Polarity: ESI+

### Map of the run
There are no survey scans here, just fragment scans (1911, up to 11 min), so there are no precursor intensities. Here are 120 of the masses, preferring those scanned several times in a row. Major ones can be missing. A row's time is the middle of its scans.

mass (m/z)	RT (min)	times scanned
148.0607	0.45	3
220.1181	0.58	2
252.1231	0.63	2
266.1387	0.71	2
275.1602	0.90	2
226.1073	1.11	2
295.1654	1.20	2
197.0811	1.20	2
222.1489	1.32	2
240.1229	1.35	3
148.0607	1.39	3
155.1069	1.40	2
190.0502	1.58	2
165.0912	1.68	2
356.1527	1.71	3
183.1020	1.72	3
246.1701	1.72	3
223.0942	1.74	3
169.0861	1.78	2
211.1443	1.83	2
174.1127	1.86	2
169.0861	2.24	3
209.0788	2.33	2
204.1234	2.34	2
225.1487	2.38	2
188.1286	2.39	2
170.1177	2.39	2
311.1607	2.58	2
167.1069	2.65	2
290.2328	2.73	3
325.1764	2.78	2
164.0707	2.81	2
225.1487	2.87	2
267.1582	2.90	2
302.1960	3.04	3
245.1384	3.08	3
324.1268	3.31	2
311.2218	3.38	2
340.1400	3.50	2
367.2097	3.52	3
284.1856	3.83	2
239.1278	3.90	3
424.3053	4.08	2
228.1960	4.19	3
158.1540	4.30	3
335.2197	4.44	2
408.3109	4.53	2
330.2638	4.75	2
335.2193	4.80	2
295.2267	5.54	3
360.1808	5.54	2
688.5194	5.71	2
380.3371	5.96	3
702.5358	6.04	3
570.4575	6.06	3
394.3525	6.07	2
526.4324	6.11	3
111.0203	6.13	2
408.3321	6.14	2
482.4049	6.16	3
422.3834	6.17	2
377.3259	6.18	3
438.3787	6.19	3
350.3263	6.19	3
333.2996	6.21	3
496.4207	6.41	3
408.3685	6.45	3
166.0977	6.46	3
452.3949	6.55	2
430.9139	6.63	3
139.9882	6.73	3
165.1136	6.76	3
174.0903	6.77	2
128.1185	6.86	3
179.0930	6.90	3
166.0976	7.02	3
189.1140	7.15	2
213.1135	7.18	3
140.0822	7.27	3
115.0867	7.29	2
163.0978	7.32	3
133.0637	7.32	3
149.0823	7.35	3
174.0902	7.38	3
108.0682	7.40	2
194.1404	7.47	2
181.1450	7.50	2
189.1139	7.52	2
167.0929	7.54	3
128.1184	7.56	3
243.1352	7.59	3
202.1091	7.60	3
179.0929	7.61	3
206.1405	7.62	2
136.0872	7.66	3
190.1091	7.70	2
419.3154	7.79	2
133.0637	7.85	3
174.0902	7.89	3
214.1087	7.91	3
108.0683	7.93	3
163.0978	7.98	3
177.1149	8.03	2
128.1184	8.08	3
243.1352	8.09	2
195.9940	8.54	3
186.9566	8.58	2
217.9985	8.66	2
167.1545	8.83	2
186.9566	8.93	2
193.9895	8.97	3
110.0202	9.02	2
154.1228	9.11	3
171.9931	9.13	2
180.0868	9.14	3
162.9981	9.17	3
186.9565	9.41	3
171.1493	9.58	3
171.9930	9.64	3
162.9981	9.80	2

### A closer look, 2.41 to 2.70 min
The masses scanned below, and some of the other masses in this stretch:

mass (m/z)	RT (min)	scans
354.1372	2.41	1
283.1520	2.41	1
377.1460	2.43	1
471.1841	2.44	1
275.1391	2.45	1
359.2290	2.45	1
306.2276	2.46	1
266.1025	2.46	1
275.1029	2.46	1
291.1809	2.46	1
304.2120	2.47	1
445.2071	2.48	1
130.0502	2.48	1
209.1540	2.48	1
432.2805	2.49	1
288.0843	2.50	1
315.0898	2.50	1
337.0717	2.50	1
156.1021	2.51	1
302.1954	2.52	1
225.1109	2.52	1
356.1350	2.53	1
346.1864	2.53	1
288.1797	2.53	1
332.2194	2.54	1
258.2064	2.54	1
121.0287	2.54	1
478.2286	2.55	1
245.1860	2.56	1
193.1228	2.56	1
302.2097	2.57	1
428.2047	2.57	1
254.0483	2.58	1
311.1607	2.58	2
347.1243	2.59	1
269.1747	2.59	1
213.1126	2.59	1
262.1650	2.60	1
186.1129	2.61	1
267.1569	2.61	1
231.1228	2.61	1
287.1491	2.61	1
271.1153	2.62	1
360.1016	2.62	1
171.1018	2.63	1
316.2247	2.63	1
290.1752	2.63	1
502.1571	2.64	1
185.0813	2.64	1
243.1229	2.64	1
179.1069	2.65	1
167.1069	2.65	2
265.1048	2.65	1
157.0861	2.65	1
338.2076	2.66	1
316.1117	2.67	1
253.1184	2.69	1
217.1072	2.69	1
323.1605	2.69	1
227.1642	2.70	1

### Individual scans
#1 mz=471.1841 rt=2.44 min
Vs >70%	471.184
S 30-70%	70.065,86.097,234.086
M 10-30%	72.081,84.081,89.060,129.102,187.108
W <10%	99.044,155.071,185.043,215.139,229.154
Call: Small ions: 155.071 C8H11O3+, 129.102 C6H13N2O+, 99.044 C5H7O2+, 89.060 C4H9O2+, 86.097 C5H12N+, 84.081 C5H10N+, 72.081 C4H10N+, 70.065 C4H8N+. Possible markers: 89.060 (polyethylene glycol unit), 86.097 (leucine or isoleucine immonium), 84.081 (lysine or pipecolate immonium). Tentative formulas, best first: C18H27N6O9+ 0.15.

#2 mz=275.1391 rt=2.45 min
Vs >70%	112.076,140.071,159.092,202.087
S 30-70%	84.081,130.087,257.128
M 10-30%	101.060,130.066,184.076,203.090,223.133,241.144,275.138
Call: C15H19N2O3+; most likely C15H18N2O3 as [M+H]+. No structure assigned.
Peaks:
- 275.138: C15H19N2O3+ (precursor)
- 257.128: C15H17N2O2+
- 202.087: C12H12NO2+
- 184.076: C12H10NO+
- 159.092: C10H11N2+
- 140.071: C7H10NO2+
- 130.087: C6H12NO2+
- 130.066: C9H8N+
- 112.076: C6H10NO+
- 101.060: C5H9O2+
- 84.081: C5H10N+

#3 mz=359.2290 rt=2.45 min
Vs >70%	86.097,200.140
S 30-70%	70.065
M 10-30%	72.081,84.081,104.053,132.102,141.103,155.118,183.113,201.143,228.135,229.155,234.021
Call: Tentatively Asn-Leu-Ile, CCC(C)C(NC(=O)C(CC(C)C)NC(=O)C(N)CC(N)=O)C(=O)O or a related isomer (C16H30N4O5, [M+H]+). Likely class: Polypeptides.
Peaks:
- 229.155: C11H21N2O3+
- 228.135: C10H18N3O3+
- 200.140: C9H18N3O2+
- 183.113: C9H15N2O2+
- 155.118: C8H15N2O+
- 141.103: C7H13N2O+
- 132.102: C6H14NO2+
- 86.097: C5H12N+
- 84.081: C5H10N+
- 72.081: C4H10N+
- 70.065: C4H8N+

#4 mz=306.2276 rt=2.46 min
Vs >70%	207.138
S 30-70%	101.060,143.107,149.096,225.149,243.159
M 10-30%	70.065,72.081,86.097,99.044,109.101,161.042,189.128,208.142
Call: Best ion formula, uncertain: C15H32NO5+.
Peaks:
- 243.159: C13H23O4+
- 225.149: C13H21O3+
- 207.138: C13H19O2+
- 189.128: C13H17O+
- 149.096: C10H13O+
- 143.107: C8H15O2+
- 109.101: C8H13+
- 101.060: C5H9O2+
- 99.044: C5H7O2+

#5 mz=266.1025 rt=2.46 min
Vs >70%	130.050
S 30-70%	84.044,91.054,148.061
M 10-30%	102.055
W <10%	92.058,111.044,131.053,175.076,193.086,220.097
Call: Neutral formula C13H15NO5 ([M+H]+); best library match N-Phenylacetylglutamic acid, SMILES O=C(O)CCC(NC(=O)Cc1ccccc1)C(=O)O.
Peaks:
- 220.097: C12H14NO3+
- 148.061: C5H10NO4+ (*NC(CCC(=O)O)C(=O)O)
- 130.050: C5H8NO3+
- 102.055: C4H8NO2+
- 91.054: C7H7+ benzyl/tropylium
- 84.044: C4H6NO+

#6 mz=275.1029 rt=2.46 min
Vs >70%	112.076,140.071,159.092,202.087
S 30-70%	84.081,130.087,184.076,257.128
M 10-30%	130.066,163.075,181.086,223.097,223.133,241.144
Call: Tentative formulas, best first: C14H15N2O4+ 0.89. Top candidate: [M+H]+ of C14H14N2O4. Assuming C14H15N2O4+: assigned ions: 202.087 C12H12NO2+, 184.076 C12H10NO+, 181.086 C10H13O3+, 163.075 C10H11O2+, 159.092 C10H11N2+, 140.071 C7H10NO2+, 130.066 C9H8N+, 112.076 C6H10NO+, 84.081 C5H10N+.

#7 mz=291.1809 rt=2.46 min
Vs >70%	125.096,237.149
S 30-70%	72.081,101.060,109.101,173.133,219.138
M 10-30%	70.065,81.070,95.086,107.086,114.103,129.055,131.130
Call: Precursor loses 3 H2O to 237.149. Small ions: 131.130 C5H15N4+, 129.055 C6H9O3+, 125.096 C8H13O+, 114.103 C5H12N3+, 109.101 C8H13+, 101.060 C5H9O2+, 95.086 C7H11+, 81.070 C6H9+, 72.081 C4H10N+, 70.065 C4H8N+. Possible markers: 70.065 (proline immonium).

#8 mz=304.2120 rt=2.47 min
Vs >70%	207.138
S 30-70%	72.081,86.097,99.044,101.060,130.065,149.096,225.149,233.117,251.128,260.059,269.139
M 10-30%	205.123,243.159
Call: Best ion formula, uncertain: C15H30NO5+.
Peaks:
- 243.159: C13H23O4+
- 225.149: C13H21O3+
- 207.138: C13H19O2+
- 205.123: C13H17O2+
- 149.096: C10H13O+
- 130.065: C9H8N+
- 101.060: C5H9O2+
- 99.044: C5H7O2+
- 86.097: C5H12N+
- 72.081: C4H10N+

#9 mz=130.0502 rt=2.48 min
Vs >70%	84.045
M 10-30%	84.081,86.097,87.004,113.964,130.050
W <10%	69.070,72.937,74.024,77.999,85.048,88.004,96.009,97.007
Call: C5H8NO3+; most likely C5H7NO3 as [M+H]+. No structure assigned.
Peaks:
- 130.050: C5H8NO3+ (precursor)
- 84.045: C4H6NO+
Candidates, with the chance of each:
- Pyroglutamic acid, O=C1CCC(C(=O)O)N1 as [M+H]+, p=0.23
- 4-hydroxy-2,3-dihydro-1H-pyrrole-2-carboxylic acid, O=C(O)C1CC(O)=CN1 as [M+H]+, p=0.12
- glutamic acid, NC(CCC(=O)O)C(=O)O as [M+H-H2O]+, p=0.09
- something else, p=0.56

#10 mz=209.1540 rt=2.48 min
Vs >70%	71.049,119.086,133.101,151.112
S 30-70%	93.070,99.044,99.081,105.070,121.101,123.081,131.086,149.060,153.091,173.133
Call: Precursor loses 2 H2O to 173.133, C4H8 to 153.091. Small ions: 151.112 C10H15O+, 133.101 C10H13+, 123.081 C8H11O+, 121.101 C9H13+, 119.086 C9H11+, 105.070 C8H9+, 99.081 C6H11O+, 99.044 C5H7O2+, 93.070 C7H9+, 71.049 C4H7O+.

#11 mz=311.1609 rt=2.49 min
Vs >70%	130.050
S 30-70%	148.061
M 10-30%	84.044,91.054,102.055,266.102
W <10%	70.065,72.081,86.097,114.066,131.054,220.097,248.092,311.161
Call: C15H23N2O5+; most likely C15H19NO5 as [M+NH4]+. No structure assigned.
Peaks:
- 311.161: C15H23N2O5+ (precursor)
- 266.102: C13H16NO5+
- 248.092: C13H14NO4+
- 220.097: C12H14NO3+
- 148.061: C5H10NO4+
- 130.050: C5H8NO3+
- 102.055: C4H8NO2+
- 91.054: C7H7+
- 86.097: C5H12N+
- 84.044: C4H6NO+
- 72.081: C4H10N+
- 70.065: C4H8N+
Candidates for C15H19NO5 [M+NH4]+, with the chance of each:
- 2-(2-phenylbutanoylamino)pentanedioic acid, CCC(C(=O)NC(CCC(=O)O)C(=O)O)c1ccccc1, p=0.18
- 2-(4-phenylbutanoylamino)pentanedioic acid, O=C(O)CCC(NC(=O)CCCc1ccccc1)C(=O)O, p=0.14
- something else, p=0.68

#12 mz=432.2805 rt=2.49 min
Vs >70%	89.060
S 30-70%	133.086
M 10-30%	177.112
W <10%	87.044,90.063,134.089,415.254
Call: Likely Nonaethylene glycol, OCCOCCOCCOCCOCCOCCOCCOCCOCCO (C18H38O10, [M+NH4]+).
Peaks:
- 415.254: C18H39O10+
- 177.112: C8H17O4+ (*CCOCCOCCOCCO)
- 133.086: C6H13O3+ (*CCOCCOCCO)
- 89.060: C4H9O2+ (*CCOCCO)
- 87.044: C4H7O2+
Candidates for C18H38O10 [M+NH4]+, with the chance of each:
- Nonaethylene glycol, OCCOCCOCCOCCOCCOCCOCCOCCOCCO, p=0.88
- something else, p=0.12

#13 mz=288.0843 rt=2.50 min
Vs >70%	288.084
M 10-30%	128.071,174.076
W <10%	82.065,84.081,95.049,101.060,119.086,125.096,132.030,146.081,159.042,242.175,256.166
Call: Appears at about the same time as scan 5, and together they fit one molecule, C13H15NO5, as [M+H]+ there and [M+Na]+ here. Likely N-Phenylacetylglutamic acid, O=C(O)CCC(NC(=O)Cc1ccccc1)C(=O)O (C13H15NO5, [M+Na]+). Likely class: Carboxylic acids and derivatives. Another ion of the same compound would help confirm this.
Peaks:
- 288.084: C13H15NNaO5+ (precursor)
- 174.076: C7H12NO4+
- 159.042: C8H8NaO2+
- 146.081: C6H12NO3+
- 132.030: C4H6NO4+
- 128.071: C6H10NO2+
- 125.096: C8H13O+
- 119.086: C9H11+
- 101.060: C5H9O2+
- 95.049: C6H7O+
- 84.081: C5H10N+
- 82.065: C5H8N+

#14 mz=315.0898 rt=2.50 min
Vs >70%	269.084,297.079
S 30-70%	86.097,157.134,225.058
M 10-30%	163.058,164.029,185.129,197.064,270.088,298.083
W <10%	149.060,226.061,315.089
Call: Precursor loses H2O to 297.079, CH2O2 to 269.084. Small ions: 86.097 C5H12N+. Possible markers: 86.097 (leucine or isoleucine immonium).

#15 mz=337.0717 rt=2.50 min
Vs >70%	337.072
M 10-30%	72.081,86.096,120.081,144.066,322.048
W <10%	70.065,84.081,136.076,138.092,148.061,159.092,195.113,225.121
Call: Small ions: 159.092 C10H11N2+, 144.066 C6H10NO3+, 138.092 C8H12NO+, 136.076 C8H10NO+, 120.081 C8H10N+, 86.096 C5H12N+, 84.081 C5H10N+, 72.081 C4H10N+, 70.065 C4H8N+. Possible markers: 159.092 (tryptophan immonium), 136.076 (tyrosine immonium), 120.081 (phenylalanine immonium).

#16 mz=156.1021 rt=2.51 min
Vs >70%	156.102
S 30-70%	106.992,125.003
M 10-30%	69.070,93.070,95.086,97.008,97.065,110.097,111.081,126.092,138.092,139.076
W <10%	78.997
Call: C8H14NO2+; most likely C8H13NO2 as [M+H]+. No structure assigned.
Peaks:
- 156.102: C8H14NO2+ (precursor)
- 139.076: C8H11O2+
- 138.092: C8H12NO+
- 126.092: C7H12NO+
- 111.081: C7H11O+
- 110.097: C7H12N+
- 97.065: C6H9O+
- 95.086: C7H11+
- 93.070: C7H9+
- 69.070: C5H9+

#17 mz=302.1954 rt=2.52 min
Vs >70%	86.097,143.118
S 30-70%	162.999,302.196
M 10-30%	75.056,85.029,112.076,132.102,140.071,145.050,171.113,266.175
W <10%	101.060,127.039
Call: Best ion formula, uncertain: C15H28NO5+. A better scan would help confirm this.

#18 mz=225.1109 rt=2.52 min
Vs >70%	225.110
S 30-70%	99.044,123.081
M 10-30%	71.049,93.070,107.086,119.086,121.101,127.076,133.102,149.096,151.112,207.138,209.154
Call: Best ion formula, uncertain: C10H18NaO4+. The call may need more than this one scan.
Peaks:
- 225.110: C10H18NaO4+ (precursor)
- 151.112: C10H15O+
- 149.096: C10H13O+
- 133.102: C10H13+
- 127.076: C7H11O2+
- 123.081: C8H11O+
- 121.101: C9H13+
- 119.086: C9H11+
- 107.086: C8H11+
- 99.044: C5H7O2+
- 93.070: C7H9+
- 71.049: C4H7O+

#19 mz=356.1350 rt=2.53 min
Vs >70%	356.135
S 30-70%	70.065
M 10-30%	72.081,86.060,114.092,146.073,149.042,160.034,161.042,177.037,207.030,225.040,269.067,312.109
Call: Best ion formula, uncertain: C17H26NO3S2+.
Peaks:
- 356.135: C17H26NO3S2+ (precursor)
- 312.109: C15H22NO2S2+
- 269.067: C13H17O2S2+
- 225.040: C11H13OS2+
- 207.030: C11H11S2+
- 177.037: C10H9OS+
- 161.042: C10H9S+
- 160.034: C10H8S+•
- 149.042: C9H9S+
- 146.073: C10H10O+•
- 114.092: C6H12NO+
- 86.060: C4H8NO+
- 72.081: C4H10N+
- 70.065: C4H8N+

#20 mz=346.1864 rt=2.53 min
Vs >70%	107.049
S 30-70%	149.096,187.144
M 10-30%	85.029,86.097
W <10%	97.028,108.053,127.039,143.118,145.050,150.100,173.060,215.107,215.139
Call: Tentatively Rhododendrin, CC(CCc1ccc(O)cc1)OC1OC(CO)C(O)C(O)C1O or a related isomer (C16H24O7, [M+NH4]+). Likely class: Fatty Acyls.
Peaks:
- 215.107: C14H15O2+
- 173.060: C11H9O2+
- 149.096: C10H13O+
- 145.050: C6H9O4+
- 127.039: C6H7O3+
- 107.049: C7H7O+
- 97.028: C5H5O2+
- 85.029: C4H5O2+

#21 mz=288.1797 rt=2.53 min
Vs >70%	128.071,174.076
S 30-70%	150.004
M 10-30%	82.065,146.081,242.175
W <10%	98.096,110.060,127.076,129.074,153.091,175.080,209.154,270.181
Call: C14H26NO5+; most likely C14H25NO5 as [M+H]+. No structure assigned. Likely class: Carboxylic acids and derivatives.
Peaks:
- 242.175: C13H24NO3+
- 209.154: C13H21O2+
- 174.076: C7H12NO4+
- 153.091: C9H13O2+
- 146.081: C6H12NO3+
- 128.071: C6H10NO2+
- 127.076: C7H11O2+
- 110.060: C6H8NO+
- 98.096: C6H12N+
- 82.065: C5H8N+

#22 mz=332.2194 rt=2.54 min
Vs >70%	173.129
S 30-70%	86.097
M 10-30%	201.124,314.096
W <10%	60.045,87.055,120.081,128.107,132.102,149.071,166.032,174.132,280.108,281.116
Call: C15H30N3O5+; most likely C15H29N3O5 as [M+H]+. No structure assigned. Likely class: Carboxylic acids and derivatives.
Peaks:
- 201.124: C9H17N2O3+
- 173.129: C8H17N2O2+
- 132.102: C6H14NO2+
- 128.107: C7H14NO+
- 87.055: C3H7N2O+
- 86.097: C5H12N+
- 60.045: C2H6NO+
Candidates for C15H29N3O5 [M+H]+, with the chance of each:
- Ser-Leu-Leu, CC(C)CC(NC(=O)C(CC(C)C)NC(=O)C(N)CO)C(=O)O, p=0.06
- Ser-Ile-Ile, CCC(C)C(NC(=O)C(NC(=O)C(N)CO)C(C)CC)C(=O)O, p=0.05
- something else, p=0.89

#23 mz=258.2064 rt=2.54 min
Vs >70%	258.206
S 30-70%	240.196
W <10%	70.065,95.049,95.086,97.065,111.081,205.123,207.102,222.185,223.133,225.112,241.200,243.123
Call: The ion is C14H28NO3+.
Peaks:
- 258.206: C14H28NO3+ (precursor)
- 240.196: C14H26NO2+
- 222.185: C14H24NO+
- 111.081: C7H11O+
- 97.065: C6H9O+
- 95.086: C7H11+
- 95.049: C6H7O+
- 70.065: C4H8N+

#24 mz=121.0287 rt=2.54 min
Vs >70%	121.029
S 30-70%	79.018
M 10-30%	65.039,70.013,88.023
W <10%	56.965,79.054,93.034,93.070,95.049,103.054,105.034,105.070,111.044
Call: Best ion formula, uncertain: C7H5O2+.
Peaks:
- 121.029: C7H5O2+ (precursor)
- 93.034: C6H5O+
- 79.018: C5H3O+
- 65.039: C5H5+
Candidates for C7H6O3 [M+H-H2O]+, with the chance of each:
- Salicylic acid, O=C(O)c1ccccc1O, p=0.13
- something else, p=0.87

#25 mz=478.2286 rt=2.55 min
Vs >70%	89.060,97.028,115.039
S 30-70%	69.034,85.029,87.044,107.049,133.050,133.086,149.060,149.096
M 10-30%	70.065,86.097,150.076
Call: The ion is C21H36NO11+. Likely class: Fatty Acyls.
Peaks:
- 150.076: C5H12NO4+
- 149.096: C10H13O+
- 149.060: C9H9O2+
- 133.086: C6H13O3+
- 133.050: C5H9O4+
- 115.039: C5H7O3+
- 107.049: C7H7O+
- 97.028: C5H5O2+
- 89.060: C4H9O2+
- 87.044: C4H7O2+
- 85.029: C4H5O2+
- 69.034: C4H5O+

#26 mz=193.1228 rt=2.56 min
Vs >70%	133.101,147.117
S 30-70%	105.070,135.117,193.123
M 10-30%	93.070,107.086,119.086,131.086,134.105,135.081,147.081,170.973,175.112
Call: The ion is C12H17O2+.
Peaks:
- 193.123: C12H17O2+ (precursor)
- 175.112: C12H15O+
- 147.117: C11H15+
- 147.081: C10H11O+
- 135.117: C10H15+
- 135.081: C9H11O+
- 133.101: C10H13+
- 131.086: C10H11+
- 119.086: C9H11+
- 107.086: C8H11+
- 105.070: C8H9+
- 93.070: C7H9+

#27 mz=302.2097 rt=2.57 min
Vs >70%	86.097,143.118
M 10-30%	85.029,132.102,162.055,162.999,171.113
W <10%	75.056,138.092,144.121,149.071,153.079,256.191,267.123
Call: Small ions: 132.102 C6H14NO2+, 86.097 C5H12N+, 85.029 C4H5O2+, 75.056 C2H7N2O+. Possible markers: 86.097 (leucine or isoleucine immonium).

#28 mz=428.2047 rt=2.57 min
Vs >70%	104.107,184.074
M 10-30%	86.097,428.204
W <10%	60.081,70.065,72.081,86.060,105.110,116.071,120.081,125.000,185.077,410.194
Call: Probably LPC 9:1;O2, C17H34NO9P, as [M+H]+.
Peaks:
- 428.204: C17H35NO9P+ (precursor)
- 184.074: C5H15NO4P+
- 125.000: C2H6O4P+
- 104.107: C5H14NO+
- 86.097: C5H12N+
- 72.081: C4H10N+
- 70.065: C4H8N+
- 60.081: C3H10N+

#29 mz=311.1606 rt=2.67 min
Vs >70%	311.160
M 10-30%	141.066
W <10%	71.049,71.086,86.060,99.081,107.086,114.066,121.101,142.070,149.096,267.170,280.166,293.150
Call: C15H23N2O5+; most likely C15H19NO5 as [M+NH4]+. No structure assigned. A better scan would help confirm this.
Peaks:
- 311.160: C15H23N2O5+ (precursor)
- 293.150: C15H21N2O4+
- 267.170: C14H23N2O3+
- 149.096: C10H13O+
- 141.066: C6H9N2O2+
- 121.101: C9H13+
- 107.086: C8H11+
- 99.081: C6H11O+
- 86.060: C4H8NO+
- 71.086: C5H11+
- 71.049: C4H7O+
Candidates for C15H19NO5 [M+NH4]+, with the chance of each:
- 2-(2-phenylbutanoylamino)pentanedioic acid, CCC(C(=O)NC(CCC(=O)O)C(=O)O)c1ccccc1, p=0.13
- 2-(4-phenylbutanoylamino)pentanedioic acid, O=C(O)CCC(NC(=O)CCCc1ccccc1)C(=O)O, p=0.10
- something else, p=0.77

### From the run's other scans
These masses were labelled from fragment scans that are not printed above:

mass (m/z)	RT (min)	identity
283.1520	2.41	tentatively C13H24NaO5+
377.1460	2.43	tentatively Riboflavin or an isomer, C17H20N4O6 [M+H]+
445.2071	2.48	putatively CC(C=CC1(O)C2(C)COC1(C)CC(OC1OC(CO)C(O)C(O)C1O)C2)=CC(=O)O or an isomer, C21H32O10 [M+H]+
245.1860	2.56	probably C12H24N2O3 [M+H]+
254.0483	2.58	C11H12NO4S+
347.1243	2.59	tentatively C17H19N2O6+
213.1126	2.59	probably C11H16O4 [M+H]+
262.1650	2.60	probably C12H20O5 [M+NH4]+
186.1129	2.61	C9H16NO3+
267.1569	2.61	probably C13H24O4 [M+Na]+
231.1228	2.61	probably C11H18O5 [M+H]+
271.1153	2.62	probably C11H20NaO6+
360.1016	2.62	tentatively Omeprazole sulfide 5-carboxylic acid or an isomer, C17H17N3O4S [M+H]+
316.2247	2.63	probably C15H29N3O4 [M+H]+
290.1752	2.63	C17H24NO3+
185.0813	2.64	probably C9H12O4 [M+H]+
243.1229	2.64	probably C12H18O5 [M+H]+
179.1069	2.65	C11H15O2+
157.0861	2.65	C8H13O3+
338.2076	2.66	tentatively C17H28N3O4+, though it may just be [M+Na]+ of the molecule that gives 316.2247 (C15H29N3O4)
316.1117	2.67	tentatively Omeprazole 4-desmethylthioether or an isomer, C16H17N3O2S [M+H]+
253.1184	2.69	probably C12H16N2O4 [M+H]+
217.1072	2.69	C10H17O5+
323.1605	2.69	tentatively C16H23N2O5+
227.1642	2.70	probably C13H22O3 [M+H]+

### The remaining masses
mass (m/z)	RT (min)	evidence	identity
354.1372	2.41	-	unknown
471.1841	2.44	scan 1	unknown
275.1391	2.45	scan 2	probably C15H18N2O3 [M+H]+
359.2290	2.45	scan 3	tentatively Asn-Leu-Ile or an isomer, C16H30N4O5 [M+H]+
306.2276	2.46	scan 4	tentatively C15H32NO5+
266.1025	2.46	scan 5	putatively N-Phenylacetylglutamic acid, C13H15NO5 [M+H]+
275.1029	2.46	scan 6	unknown
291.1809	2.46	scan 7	unknown
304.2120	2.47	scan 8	tentatively C15H30NO5+
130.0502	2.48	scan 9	probably C5H7NO3 [M+H]+
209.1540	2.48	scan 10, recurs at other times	unknown (perhaps background, or a peak's tail)
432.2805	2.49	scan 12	likely Nonaethylene glycol, C18H38O10 [M+NH4]+, usually a lab contaminant
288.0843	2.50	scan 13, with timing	probably [M+Na]+ of the molecule that gives 266.1025 (putatively N-Phenylacetylglutamic acid)
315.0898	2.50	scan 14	unknown
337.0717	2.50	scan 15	unknown
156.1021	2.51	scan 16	probably C8H13NO2 [M+H]+
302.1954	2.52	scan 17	tentatively C15H28NO5+
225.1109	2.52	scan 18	tentatively C10H18NaO4+
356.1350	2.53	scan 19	tentatively C17H26NO3S2+
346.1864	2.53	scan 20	tentatively Rhododendrin or an isomer, C16H24O7 [M+NH4]+
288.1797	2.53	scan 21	probably C14H25NO5 [M+H]+
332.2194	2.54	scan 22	probably C15H29N3O5 [M+H]+
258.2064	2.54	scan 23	C14H28NO3+
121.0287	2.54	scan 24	tentatively C7H5O2+
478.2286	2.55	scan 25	C21H36NO11+
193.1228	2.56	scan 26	C12H17O2+
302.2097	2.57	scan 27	unknown
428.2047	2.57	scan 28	likely LPC 9:1;O2, C17H34NO9P [M+H]+
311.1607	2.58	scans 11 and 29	probably C15H19NO5 [M+NH4]+
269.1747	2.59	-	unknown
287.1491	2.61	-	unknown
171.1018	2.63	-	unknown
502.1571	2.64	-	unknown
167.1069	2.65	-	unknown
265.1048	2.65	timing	probably [M+Na]+ of the molecule that gives 243.1229 (C12H18O5)

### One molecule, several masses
- At 2.46 min, 2 masses probably come from one molecule, putatively N-Phenylacetylglutamic acid (C13H15NO5): 266.1025 [M+H]+ and 288.0843 [M+Na]+.
- At 2.64 min, 2 masses probably come from one molecule, C12H18O5: 243.1229 [M+H]+ and 265.1048 [M+Na]+.